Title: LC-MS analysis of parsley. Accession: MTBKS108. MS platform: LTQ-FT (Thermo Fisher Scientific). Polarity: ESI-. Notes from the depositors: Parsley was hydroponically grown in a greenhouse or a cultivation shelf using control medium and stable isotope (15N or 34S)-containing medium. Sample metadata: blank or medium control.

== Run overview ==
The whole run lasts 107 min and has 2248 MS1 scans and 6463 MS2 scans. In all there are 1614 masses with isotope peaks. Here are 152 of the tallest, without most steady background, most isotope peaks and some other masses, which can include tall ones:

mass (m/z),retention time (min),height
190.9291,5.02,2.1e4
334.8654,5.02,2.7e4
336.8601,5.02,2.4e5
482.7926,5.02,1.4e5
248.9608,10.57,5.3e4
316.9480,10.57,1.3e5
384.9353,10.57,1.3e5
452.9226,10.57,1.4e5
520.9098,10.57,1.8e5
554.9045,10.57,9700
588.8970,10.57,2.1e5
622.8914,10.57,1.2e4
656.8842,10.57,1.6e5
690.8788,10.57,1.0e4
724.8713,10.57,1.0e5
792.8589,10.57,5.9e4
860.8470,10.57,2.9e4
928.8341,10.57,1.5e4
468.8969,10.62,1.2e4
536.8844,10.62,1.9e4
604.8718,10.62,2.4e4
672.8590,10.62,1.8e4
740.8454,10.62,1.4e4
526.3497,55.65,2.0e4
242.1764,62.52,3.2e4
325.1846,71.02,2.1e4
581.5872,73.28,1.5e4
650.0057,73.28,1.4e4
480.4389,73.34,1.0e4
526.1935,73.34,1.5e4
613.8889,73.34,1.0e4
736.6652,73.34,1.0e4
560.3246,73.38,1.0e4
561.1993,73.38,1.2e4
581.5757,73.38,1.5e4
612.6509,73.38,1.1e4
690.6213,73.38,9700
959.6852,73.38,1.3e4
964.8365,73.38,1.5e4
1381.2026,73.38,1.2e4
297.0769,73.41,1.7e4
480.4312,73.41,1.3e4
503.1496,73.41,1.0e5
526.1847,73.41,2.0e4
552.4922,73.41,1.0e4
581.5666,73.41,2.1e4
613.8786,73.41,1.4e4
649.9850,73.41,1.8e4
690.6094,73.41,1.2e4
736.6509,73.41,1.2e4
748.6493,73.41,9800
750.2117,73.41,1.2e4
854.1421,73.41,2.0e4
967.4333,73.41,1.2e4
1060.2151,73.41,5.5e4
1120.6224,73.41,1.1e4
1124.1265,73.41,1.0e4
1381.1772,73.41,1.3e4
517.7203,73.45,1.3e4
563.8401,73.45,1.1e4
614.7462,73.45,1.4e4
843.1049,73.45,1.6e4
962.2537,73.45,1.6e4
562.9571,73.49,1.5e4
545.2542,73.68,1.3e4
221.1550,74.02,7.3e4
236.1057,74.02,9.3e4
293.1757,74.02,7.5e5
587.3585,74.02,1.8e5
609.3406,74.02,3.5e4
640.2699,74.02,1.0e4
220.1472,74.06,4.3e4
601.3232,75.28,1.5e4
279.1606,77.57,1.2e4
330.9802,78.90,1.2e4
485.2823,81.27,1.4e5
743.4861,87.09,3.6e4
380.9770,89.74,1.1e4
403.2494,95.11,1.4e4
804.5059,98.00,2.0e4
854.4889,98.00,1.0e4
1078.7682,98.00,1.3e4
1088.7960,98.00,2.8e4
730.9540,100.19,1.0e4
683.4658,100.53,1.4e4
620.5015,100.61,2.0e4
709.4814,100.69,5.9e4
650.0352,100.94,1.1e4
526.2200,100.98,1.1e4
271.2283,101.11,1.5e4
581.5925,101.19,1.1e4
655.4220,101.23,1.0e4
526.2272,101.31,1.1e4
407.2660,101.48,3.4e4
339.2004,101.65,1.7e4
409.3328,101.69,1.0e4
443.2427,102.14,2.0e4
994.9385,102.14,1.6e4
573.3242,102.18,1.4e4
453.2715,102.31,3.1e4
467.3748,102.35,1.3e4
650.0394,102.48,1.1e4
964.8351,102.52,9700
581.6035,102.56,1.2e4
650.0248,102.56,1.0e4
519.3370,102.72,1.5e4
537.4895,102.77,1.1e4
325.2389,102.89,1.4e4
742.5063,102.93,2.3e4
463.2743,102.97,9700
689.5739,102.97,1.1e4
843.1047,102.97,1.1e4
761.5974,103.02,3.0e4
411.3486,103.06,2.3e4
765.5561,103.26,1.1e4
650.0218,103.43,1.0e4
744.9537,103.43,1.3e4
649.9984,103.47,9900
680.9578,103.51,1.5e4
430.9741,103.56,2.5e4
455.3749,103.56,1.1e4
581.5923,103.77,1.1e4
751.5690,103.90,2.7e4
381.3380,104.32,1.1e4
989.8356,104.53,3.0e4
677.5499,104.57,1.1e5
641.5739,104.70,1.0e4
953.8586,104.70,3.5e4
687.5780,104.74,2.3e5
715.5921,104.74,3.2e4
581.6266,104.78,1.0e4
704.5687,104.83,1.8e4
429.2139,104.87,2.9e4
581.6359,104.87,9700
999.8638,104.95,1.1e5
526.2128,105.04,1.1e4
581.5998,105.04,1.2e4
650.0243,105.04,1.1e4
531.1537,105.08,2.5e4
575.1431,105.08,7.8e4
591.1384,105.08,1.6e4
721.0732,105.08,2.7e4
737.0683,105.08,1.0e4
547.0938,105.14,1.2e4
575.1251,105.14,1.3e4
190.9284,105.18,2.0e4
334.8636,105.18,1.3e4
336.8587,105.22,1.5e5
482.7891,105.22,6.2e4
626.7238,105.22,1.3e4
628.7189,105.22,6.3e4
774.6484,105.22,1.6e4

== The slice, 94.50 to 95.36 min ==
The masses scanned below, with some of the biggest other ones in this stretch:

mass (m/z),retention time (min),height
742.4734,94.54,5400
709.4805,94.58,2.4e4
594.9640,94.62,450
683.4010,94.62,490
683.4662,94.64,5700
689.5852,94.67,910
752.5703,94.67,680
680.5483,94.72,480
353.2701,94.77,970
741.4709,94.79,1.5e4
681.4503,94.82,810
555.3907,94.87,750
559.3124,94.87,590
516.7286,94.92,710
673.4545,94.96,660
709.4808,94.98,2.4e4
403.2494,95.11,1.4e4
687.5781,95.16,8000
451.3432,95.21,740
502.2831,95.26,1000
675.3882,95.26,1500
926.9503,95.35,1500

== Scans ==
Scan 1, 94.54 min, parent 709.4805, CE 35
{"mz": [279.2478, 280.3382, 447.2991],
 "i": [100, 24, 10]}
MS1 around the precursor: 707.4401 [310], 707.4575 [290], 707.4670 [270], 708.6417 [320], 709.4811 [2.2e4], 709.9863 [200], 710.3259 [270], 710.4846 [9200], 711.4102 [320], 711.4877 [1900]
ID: Tentative composition C40H70O8P-. A better scan would help confirm this.

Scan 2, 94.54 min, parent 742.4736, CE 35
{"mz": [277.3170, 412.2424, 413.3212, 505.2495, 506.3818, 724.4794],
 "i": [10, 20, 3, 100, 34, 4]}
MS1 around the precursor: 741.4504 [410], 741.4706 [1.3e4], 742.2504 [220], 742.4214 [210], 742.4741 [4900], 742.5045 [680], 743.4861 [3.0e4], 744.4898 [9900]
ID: Formula candidates: C43H70NO5P2-, score 0.10.

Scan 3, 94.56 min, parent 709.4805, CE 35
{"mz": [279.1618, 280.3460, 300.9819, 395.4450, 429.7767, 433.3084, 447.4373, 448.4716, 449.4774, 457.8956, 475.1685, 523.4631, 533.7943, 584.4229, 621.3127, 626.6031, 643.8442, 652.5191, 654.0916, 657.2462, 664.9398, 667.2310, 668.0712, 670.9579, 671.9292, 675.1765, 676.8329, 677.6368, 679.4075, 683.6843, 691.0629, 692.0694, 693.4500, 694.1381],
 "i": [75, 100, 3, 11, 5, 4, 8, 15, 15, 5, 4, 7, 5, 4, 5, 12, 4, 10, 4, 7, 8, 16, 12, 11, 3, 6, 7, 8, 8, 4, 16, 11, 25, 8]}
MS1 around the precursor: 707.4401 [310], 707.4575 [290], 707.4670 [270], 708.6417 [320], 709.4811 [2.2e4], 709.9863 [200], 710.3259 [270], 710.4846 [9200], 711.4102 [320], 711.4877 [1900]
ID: Tentative composition C40H70O8P-. A better scan would help confirm this. Much of the strong signal is not assigned to this ion.

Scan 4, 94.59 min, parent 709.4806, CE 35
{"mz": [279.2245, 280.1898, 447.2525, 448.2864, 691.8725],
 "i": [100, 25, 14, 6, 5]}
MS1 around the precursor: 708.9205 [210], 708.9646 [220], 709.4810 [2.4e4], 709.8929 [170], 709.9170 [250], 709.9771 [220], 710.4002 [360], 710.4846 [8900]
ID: Tentative composition C40H70O8P-. A better scan would help confirm this.
Assigned peaks: 447.2525 = C22H40O7P-
Possible structures for C40H71O8P [M-H]- (probability): CCCCC=CCC=CCCCCCCCC(=O)OCC(COP(=O)(O)OCC)OC(=O)CCCCCCCC=CCC=CCCCCC (0.10) | CCCCCC=CCC=CCCCCCCCC(=O)OCC(COP(=O)(O)OC)OC(=O)CCCCCCCC=CCC=CCCCCC (0.06) | CCCC=CCC=CCCCCCCCC(=O)OCC(COP(=O)(O)OCCC)OC(=O)CCCCCCCC=CCC=CCCCCC (0.03) | not listed (0.81)

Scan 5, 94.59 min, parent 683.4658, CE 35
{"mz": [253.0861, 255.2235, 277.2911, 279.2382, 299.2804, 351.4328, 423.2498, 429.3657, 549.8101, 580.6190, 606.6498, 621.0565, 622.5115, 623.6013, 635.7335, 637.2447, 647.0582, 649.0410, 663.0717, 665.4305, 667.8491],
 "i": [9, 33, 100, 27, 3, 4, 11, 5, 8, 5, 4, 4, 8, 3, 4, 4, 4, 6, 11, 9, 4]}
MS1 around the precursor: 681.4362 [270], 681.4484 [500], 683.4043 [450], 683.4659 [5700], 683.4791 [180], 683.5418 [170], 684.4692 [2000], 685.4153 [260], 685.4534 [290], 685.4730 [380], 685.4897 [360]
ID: Tentative composition C38H68O8P-. Class: Glycerophospholipids.
Assigned peaks: 253.0861 = C16H13O3- | 277.2911 = C20H37-

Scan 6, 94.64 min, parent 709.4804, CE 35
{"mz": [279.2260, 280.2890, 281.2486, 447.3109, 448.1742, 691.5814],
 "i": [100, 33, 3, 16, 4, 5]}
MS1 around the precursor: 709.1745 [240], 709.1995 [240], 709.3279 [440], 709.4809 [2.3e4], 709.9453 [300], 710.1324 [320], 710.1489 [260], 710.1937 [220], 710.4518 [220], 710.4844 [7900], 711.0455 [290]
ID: Tentative composition C40H70O8P-. A better scan would help confirm this.
Assigned peaks: 447.3109 = C27H43O5-
Possible structures for C40H71O8P [M-H]- (probability): CCCCC=CCC=CCCCCCCCC(=O)OCC(COP(=O)(O)OCC)OC(=O)CCCCCCCC=CCC=CCCCCC (0.06) | CCCCCC=CCC=CCCCCCCCC(=O)OCC(COP(=O)(O)OC)OC(=O)CCCCCCCC=CCC=CCCCCC (0.04) | not listed (0.90)

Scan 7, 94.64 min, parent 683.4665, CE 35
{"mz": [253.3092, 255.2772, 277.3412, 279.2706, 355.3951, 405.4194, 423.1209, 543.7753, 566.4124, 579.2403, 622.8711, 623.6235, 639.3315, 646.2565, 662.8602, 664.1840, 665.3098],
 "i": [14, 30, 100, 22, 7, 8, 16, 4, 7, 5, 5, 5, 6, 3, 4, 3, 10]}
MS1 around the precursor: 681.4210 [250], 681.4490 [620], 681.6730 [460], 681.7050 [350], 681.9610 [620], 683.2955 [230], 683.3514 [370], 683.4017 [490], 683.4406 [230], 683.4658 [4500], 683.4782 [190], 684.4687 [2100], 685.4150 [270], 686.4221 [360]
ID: Tentative composition C38H68O8P-. A better scan would help confirm this. Much of the strong signal is not assigned to this ion.

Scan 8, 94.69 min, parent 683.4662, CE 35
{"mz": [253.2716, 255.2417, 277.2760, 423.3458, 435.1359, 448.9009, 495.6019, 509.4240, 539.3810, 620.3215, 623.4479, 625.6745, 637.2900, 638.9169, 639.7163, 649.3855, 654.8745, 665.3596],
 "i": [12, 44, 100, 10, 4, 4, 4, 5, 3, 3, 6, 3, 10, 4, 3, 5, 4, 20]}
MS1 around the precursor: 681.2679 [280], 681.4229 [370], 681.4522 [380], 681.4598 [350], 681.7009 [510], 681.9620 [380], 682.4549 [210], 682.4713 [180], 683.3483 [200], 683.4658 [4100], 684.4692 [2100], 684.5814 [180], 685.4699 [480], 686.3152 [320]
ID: Tentative composition C38H68O8P-. A better scan would help confirm this. Much of the strong signal is not assigned to this ion.

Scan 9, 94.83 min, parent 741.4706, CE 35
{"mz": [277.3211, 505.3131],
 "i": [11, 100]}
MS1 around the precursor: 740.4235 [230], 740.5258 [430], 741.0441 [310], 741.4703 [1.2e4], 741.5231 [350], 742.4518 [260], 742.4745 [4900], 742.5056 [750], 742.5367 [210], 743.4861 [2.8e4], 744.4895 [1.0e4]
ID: Formula candidates: C40H70O10P-, score 0.74. Top candidate: [M-H]- of C40H71O10P.

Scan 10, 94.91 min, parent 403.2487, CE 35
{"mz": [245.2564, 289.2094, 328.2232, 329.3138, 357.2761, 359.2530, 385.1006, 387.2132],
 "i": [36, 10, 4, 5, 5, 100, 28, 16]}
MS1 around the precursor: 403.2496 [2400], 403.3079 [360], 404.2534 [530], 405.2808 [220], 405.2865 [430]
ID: Tentative composition C24H35O5-.

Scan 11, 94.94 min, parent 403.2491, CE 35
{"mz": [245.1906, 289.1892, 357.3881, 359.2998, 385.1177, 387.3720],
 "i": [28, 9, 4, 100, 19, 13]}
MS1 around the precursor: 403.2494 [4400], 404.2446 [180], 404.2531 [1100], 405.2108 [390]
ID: Tentative composition C24H35O5-. A better scan would help confirm this. Much of the strong signal is not assigned to this ion.

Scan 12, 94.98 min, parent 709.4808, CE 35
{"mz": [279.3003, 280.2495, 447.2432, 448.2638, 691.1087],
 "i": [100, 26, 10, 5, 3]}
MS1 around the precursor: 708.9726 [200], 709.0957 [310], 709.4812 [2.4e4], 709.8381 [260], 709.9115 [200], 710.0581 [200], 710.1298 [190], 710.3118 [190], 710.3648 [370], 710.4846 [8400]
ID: Tentative composition C40H70O8P-. A better scan would help confirm this. Much of the strong signal is not assigned to this ion.

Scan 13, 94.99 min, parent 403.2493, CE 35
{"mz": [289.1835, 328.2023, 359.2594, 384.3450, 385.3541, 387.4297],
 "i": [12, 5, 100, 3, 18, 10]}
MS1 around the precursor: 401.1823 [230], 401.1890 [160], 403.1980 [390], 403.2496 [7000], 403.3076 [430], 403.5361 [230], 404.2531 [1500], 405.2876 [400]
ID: Tentative composition C24H35O5-.
Assigned peaks: 359.2594 = C23H35O3-

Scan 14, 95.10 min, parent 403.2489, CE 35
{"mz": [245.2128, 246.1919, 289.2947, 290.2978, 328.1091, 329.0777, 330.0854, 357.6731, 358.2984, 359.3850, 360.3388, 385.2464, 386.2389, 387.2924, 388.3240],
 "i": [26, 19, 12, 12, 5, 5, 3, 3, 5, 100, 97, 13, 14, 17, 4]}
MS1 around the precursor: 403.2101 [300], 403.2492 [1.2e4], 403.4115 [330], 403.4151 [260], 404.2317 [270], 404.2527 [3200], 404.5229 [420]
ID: Tentative composition C24H35O5-. A better scan would help confirm this. Much of the strong signal is not assigned to this ion.

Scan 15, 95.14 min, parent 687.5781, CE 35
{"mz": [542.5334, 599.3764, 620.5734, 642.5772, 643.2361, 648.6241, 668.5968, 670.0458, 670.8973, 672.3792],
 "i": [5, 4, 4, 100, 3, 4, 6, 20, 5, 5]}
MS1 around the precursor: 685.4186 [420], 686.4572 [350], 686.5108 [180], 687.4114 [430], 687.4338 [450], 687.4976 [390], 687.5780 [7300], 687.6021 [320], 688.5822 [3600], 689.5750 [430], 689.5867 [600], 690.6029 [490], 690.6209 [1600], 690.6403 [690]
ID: Tentative composition C40H79O8-.

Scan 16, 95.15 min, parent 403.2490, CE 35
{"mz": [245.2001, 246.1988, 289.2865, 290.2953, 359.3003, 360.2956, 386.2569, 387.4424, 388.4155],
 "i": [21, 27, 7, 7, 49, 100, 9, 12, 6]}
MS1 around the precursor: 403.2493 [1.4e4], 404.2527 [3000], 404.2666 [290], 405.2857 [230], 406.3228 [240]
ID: Tentative composition C24H35O5-. A better scan would help confirm this. Much of the strong signal is not assigned to this ion.

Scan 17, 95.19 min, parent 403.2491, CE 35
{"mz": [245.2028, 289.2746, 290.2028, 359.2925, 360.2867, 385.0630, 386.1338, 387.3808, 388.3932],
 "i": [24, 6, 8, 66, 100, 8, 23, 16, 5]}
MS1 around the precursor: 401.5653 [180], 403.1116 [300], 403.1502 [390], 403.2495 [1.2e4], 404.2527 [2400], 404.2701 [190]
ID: Tentative composition C24H35O5-. A better scan would help confirm this. Much of the strong signal is not assigned to this ion.

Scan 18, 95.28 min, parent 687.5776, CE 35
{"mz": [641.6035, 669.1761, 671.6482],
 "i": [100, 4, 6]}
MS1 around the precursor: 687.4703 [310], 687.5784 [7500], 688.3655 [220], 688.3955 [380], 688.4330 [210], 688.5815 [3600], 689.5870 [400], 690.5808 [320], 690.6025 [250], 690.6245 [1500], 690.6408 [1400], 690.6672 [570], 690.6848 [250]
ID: Likely inorganic or metal-containing ion.

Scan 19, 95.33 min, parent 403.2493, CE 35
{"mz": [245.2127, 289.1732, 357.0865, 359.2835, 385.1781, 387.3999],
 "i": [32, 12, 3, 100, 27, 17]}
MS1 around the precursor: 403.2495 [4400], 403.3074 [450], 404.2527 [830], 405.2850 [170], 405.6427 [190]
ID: Tentative composition C24H35O5-. A better scan would help confirm this. Much of the strong signal is not assigned to this ion.

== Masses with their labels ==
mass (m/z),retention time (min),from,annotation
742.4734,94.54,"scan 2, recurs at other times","unassigned (perhaps background, or a peak's tail)"
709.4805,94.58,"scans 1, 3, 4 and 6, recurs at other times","tentatively C40H70O8P- (perhaps background, or a peak's tail)"
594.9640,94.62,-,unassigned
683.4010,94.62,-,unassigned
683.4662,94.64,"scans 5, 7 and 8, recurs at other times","tentatively C38H68O8P- (perhaps background, or a peak's tail)"
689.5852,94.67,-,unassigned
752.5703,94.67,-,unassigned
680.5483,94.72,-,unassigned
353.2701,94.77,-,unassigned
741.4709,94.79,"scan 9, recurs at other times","unassigned (perhaps background, or a peak's tail)"
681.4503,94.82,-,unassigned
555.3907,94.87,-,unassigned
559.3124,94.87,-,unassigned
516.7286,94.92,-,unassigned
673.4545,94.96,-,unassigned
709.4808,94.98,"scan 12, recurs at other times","tentatively C40H70O8P- (the spectrum may be mixed) (perhaps background, or a peak's tail)"
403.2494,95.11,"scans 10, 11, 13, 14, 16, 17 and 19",tentatively C24H35O5-
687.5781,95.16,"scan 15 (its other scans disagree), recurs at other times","tentatively C40H79O8- (perhaps background, or a peak's tail)"
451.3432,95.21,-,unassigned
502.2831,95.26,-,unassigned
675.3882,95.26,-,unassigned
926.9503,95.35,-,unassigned